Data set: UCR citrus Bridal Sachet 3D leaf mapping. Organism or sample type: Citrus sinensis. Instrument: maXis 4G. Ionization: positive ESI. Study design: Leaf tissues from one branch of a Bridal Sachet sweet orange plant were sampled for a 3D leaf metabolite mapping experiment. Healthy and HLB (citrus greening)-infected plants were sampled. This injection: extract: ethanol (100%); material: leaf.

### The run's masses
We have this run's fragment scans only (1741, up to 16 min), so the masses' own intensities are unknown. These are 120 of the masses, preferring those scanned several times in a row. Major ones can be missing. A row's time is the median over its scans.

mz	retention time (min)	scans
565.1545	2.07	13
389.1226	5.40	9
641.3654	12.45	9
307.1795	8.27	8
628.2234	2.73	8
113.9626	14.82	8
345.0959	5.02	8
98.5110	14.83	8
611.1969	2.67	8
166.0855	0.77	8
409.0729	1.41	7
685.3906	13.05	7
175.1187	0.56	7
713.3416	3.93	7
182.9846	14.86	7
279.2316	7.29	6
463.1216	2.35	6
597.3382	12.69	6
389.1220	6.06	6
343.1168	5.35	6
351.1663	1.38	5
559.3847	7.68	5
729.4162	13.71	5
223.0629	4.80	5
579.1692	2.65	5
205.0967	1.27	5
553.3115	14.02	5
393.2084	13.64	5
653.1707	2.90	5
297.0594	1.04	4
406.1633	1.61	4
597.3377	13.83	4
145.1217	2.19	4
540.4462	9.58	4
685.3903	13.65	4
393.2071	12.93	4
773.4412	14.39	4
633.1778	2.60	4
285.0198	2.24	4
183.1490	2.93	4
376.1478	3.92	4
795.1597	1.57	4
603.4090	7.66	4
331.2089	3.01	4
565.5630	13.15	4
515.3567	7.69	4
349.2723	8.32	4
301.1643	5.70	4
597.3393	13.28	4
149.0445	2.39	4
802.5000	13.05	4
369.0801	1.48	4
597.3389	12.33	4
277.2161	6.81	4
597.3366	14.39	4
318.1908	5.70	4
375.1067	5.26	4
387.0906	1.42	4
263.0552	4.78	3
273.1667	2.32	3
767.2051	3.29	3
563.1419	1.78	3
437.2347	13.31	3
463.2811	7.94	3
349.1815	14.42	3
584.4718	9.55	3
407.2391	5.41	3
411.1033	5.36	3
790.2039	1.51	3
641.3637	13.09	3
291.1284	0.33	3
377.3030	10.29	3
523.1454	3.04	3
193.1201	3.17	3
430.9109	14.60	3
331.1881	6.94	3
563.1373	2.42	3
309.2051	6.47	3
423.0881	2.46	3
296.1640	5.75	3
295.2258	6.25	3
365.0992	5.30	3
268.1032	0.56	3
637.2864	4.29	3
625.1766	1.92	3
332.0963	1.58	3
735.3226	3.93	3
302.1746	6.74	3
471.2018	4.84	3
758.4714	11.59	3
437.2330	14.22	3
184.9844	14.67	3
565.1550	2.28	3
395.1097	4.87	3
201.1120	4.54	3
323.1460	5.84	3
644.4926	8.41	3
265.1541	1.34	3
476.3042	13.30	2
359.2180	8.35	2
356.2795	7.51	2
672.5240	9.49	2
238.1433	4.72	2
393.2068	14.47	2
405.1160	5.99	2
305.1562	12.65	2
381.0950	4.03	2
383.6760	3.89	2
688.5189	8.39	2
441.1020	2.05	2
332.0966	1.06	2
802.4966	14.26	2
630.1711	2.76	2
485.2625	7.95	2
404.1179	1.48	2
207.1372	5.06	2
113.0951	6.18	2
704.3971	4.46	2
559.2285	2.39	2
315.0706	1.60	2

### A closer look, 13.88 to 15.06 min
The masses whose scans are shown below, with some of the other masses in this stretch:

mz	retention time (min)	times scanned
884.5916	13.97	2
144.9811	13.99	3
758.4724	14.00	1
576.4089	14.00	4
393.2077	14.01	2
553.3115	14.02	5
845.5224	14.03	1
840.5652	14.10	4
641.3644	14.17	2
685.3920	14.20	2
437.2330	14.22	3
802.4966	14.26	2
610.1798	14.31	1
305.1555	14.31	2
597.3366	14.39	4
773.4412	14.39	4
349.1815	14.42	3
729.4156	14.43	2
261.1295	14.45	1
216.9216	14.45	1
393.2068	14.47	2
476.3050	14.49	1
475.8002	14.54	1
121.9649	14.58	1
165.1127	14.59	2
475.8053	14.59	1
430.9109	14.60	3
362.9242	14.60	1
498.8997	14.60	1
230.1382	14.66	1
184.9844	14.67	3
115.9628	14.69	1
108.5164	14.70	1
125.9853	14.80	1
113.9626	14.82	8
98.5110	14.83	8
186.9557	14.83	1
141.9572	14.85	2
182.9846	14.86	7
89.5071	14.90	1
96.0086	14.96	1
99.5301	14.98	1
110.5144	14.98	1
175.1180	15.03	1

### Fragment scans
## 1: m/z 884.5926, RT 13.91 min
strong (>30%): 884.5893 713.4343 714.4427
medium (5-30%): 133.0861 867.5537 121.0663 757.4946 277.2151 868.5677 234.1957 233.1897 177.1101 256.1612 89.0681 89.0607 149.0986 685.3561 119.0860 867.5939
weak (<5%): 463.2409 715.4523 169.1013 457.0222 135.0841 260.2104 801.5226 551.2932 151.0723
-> Small ions: 169.1013 C13H13+, 119.0860 C9H11+, 89.0607 C4H9O2+. Possible markers: 89.0607 (polyethylene glycol unit).

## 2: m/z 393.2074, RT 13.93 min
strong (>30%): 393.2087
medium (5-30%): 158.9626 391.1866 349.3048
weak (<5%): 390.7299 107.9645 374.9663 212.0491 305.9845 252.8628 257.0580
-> Best ion formula, uncertain: C16H34NaO9+. This ion alone may not settle the call.

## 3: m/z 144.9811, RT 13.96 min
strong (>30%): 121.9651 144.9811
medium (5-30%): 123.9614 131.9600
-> Reads as inorganic or metal-containing ion.

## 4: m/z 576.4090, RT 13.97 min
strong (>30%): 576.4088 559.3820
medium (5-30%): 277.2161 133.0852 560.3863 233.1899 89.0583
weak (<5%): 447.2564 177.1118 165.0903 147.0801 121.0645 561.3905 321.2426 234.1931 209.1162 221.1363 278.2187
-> [M+NH4]+ of C30H54O9, probably Anapoe-X-114, CC(C)(C)CC(C)(C)c1ccc(OCCOCCOCCOCCOCCOCCOCCOCCO)cc1. Likely class: Benzene and substituted derivatives.
Structure candidates for C30H54O9 [M+NH4]+, most likely first: Anapoe-X-114, CC(C)(C)CC(C)(C)c1ccc(OCCOCCOCCOCCOCCOCCOCCOCCO)cc1 75% | CCCCCCCCc1ccc(OCCOCCOCCOCCOCCOCCOCCOCCO)cc1 4% | something else 21%
Peaks: 89.0583 C4H9O2+ (*CCOCCO) | 121.0645 C8H9O+ | 133.0852 C6H13O3+ (*CCOCCOCCO) | 147.0801 C10H11O+ | 165.0903 C10H13O2+ | 177.1118 C8H17O4+ (*CCOCCOCCOCCO) | 209.1162 C12H17O3+ | 233.1899 C16H25O+ (*CCOc1ccc(C(C)(C)CC(C)(C)C)cc1) | 277.2161 C18H29O2+ (*CCOCCOc1ccc(C(C)(C)CC(C)(C)C)cc1) | 447.2564 C22H39O9+ (*c1ccc(OCCOCCOCCOCCOCCOCCOCCOCCO)cc1) | 559.3820 C30H55O9+ (loss of NH3) | 576.4088 C30H58NO9+ precursor

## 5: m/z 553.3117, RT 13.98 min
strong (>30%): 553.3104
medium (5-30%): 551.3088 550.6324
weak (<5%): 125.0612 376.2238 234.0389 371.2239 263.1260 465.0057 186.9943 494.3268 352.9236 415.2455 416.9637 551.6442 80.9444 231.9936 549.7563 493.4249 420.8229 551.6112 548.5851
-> Best ion formula, uncertain: C28H50KO8+. This ion alone may not settle the call.

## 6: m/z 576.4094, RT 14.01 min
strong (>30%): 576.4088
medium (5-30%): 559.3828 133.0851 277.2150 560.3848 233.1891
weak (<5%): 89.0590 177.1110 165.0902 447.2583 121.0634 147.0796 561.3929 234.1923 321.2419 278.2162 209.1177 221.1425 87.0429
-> [M+NH4]+ of C30H54O9, probably Anapoe-X-114, CC(C)(C)CC(C)(C)c1ccc(OCCOCCOCCOCCOCCOCCOCCOCCO)cc1.
Structure candidates for C30H54O9 [M+NH4]+, most likely first: Anapoe-X-114, CC(C)(C)CC(C)(C)c1ccc(OCCOCCOCCOCCOCCOCCOCCOCCO)cc1 75% | CCCCCCCCc1ccc(OCCOCCOCCOCCOCCOCCOCCOCCO)cc1 4% | something else 21%
Peaks: 89.0590 C4H9O2+ (*CCOCCO) | 121.0634 C8H9O+ | 133.0851 C6H13O3+ (*CCOCCOCCO) | 147.0796 C10H11O+ | 165.0902 C10H13O2+ | 177.1110 C8H17O4+ (*CCOCCOCCOCCO) | 209.1177 C12H17O3+ | 233.1891 C16H25O+ (*CCOc1ccc(C(C)(C)CC(C)(C)C)cc1) | 277.2150 C18H29O2+ (*CCOCCOc1ccc(C(C)(C)CC(C)(C)C)cc1) | 447.2583 C22H39O9+ (*c1ccc(OCCOCCOCCOCCOCCOCCOCCOCCO)cc1) | 559.3828 C30H55O9+ (loss of NH3) | 576.4088 C30H58NO9+ precursor

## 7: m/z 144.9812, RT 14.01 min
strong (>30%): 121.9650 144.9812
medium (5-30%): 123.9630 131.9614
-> Reads as inorganic or metal-containing ion.

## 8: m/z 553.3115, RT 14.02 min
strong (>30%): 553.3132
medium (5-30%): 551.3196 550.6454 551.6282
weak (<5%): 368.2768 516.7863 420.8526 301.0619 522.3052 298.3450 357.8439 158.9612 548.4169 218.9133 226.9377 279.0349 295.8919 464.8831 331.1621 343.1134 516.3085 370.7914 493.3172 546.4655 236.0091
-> Best ion formula, uncertain: C28H50KO8+. This ion alone may not settle the call.

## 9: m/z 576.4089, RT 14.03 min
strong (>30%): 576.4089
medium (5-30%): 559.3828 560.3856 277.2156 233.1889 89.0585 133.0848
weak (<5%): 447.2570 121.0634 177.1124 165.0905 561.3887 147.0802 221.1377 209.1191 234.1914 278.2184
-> [M+NH4]+ of C30H54O9, probably Anapoe-X-114, CC(C)(C)CC(C)(C)c1ccc(OCCOCCOCCOCCOCCOCCOCCOCCO)cc1.
Structure candidates for C30H54O9 [M+NH4]+, most likely first: Anapoe-X-114, CC(C)(C)CC(C)(C)c1ccc(OCCOCCOCCOCCOCCOCCOCCOCCO)cc1 75% | CCCCCCCCc1ccc(OCCOCCOCCOCCOCCOCCOCCOCCO)cc1 4% | something else 21%
Peaks: 89.0585 C4H9O2+ (*CCOCCO) | 121.0634 C8H9O+ | 133.0848 C6H13O3+ (*CCOCCOCCO) | 147.0802 C10H11O+ | 165.0905 C10H13O2+ | 177.1124 C8H17O4+ (*CCOCCOCCOCCO) | 221.1377 C10H21O5+ (*CCOCCOCCOCCOCCO) | 233.1889 C16H25O+ (*CCOc1ccc(C(C)(C)CC(C)(C)C)cc1) | 277.2156 C18H29O2+ (*CCOCCOc1ccc(C(C)(C)CC(C)(C)C)cc1) | 447.2570 C22H39O9+ (*c1ccc(OCCOCCOCCOCCOCCOCCOCCOCCO)cc1) | 559.3828 C30H55O9+ (loss of NH3) | 576.4089 C30H58NO9+ precursor

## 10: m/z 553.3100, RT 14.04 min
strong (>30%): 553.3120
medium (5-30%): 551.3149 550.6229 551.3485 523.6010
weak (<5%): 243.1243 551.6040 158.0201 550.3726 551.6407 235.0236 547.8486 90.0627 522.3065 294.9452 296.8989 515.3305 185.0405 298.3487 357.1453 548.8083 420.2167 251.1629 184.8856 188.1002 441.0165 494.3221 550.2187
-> Best ion formula, uncertain: C28H50KO8+. This ion alone may not settle the call.

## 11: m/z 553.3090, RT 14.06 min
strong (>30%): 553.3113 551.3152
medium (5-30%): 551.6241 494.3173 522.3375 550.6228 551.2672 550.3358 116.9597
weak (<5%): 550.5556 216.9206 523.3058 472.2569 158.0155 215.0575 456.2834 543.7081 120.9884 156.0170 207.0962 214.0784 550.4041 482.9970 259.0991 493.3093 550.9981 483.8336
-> Best ion formula, uncertain: C28H50KO8+. This ion alone may not settle the call.

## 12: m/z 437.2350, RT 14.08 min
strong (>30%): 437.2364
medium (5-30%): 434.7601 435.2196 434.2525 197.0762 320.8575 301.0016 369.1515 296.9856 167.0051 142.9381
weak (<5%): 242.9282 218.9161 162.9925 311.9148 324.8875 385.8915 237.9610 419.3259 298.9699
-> The ion is C18H38NaO10+. This ion alone may not settle the call.

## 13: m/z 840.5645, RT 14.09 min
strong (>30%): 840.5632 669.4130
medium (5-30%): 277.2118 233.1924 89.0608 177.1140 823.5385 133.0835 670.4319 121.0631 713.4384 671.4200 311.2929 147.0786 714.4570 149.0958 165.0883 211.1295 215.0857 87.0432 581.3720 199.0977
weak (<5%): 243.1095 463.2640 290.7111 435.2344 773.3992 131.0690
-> Best ion formula, uncertain: C42H82NO15+. This scan alone may not settle the call.

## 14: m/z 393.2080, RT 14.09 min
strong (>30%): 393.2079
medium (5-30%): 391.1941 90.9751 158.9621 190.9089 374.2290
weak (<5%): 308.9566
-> Best ion formula, uncertain: C16H34NaO9+. This ion alone may not settle the call.

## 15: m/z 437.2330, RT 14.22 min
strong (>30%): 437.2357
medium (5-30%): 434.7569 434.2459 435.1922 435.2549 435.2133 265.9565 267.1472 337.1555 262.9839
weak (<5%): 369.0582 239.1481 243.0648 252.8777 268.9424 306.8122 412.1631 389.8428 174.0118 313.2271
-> Best ion formula, uncertain: C18H38NaO10+. This ion alone may not settle the call.

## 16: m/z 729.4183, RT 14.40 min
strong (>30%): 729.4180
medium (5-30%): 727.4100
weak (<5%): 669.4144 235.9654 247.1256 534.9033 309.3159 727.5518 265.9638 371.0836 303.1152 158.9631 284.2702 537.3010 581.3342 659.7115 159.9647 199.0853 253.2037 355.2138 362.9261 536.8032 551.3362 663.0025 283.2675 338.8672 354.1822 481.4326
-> The ion is C36H66KO12+. This ion alone may not settle the call.

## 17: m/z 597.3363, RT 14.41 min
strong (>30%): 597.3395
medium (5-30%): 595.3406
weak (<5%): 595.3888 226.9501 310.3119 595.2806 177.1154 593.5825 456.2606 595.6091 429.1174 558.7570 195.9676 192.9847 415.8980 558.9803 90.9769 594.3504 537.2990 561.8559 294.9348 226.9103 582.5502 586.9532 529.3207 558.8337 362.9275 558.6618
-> Best ion formula, uncertain: C30H54KO9+. This ion alone may not settle the call.

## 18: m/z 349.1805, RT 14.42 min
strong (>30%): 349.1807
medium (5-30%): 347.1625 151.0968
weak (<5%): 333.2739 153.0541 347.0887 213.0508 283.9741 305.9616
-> The ion is C14H30NaO8+. This ion alone may not settle the call.

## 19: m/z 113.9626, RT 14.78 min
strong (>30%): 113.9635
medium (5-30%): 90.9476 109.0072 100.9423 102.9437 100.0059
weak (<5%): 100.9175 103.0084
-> Reads as inorganic or metal-containing ion.

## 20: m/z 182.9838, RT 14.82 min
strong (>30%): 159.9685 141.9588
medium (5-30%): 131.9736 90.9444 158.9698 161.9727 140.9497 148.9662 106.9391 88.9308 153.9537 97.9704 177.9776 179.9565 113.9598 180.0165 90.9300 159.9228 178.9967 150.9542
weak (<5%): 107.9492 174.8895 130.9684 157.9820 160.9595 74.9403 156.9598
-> Reads as inorganic or metal-containing ion.

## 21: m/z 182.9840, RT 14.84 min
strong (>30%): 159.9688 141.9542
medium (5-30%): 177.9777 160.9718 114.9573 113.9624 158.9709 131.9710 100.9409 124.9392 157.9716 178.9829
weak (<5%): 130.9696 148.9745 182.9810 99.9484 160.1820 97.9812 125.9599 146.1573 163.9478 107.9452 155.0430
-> Reads as inorganic or metal-containing ion.

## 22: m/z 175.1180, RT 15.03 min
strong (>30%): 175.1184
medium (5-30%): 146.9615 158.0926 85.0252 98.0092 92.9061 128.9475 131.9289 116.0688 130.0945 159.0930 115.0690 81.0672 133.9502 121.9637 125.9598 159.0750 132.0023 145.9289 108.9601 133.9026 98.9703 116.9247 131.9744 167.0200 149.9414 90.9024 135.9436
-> Best ion formula, uncertain: C6H15N4O2+. This scan alone may not settle the call.

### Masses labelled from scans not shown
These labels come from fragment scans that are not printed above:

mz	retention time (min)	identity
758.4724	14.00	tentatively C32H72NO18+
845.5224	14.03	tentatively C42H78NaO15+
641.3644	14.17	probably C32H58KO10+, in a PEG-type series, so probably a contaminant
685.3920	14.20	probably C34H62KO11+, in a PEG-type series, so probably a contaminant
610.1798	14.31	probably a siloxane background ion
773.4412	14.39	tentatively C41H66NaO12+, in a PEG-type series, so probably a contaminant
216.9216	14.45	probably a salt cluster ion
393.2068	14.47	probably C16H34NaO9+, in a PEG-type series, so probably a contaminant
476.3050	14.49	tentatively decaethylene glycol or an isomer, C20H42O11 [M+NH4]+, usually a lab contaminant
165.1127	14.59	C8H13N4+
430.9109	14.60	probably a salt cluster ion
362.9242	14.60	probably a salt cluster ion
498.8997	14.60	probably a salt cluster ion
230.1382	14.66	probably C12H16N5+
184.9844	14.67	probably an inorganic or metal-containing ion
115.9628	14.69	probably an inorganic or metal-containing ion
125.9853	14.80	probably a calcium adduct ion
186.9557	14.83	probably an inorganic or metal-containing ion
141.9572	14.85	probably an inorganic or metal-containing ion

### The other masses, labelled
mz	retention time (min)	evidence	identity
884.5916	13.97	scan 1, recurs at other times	unassigned (perhaps background, or a peak's tail)
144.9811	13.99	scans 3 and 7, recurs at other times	probably an inorganic or metal-containing ion (perhaps background, or a peak's tail)
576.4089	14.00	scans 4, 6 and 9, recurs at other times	likely Anapoe-X-114, C30H54O9 [M+NH4]+, usually a lab contaminant (perhaps background, or a peak's tail)
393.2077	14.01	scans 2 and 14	tentatively C16H34NaO9+, in a PEG-type series, so probably a contaminant
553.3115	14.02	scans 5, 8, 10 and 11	tentatively C28H50KO8+, in a PEG-type series, so probably a contaminant
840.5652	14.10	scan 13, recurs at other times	tentatively C42H82NO15+ (perhaps background, or a peak's tail)
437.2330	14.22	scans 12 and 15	probably C18H38NaO10+, in a PEG-type series, so probably a contaminant
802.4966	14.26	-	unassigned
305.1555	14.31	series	probably an ethoxylated polymer, one of a series 44.026 Da apart in neutral mass
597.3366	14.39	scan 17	tentatively C30H54KO9+, in a PEG-type series, so probably a contaminant
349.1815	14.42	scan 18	probably C14H30NaO8+, in a PEG-type series, so probably a contaminant
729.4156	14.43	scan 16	probably C36H66KO12+, in a PEG-type series, so probably a contaminant
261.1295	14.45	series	probably an ethoxylated polymer, one of a series 44.026 Da apart in neutral mass
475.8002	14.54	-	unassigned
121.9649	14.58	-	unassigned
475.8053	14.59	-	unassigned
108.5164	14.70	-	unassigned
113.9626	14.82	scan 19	probably an inorganic or metal-containing ion
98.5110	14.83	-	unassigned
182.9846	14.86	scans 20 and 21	probably an inorganic or metal-containing ion
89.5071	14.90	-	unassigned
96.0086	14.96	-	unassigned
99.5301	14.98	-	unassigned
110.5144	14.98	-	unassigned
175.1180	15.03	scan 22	tentatively C6H15N4O2+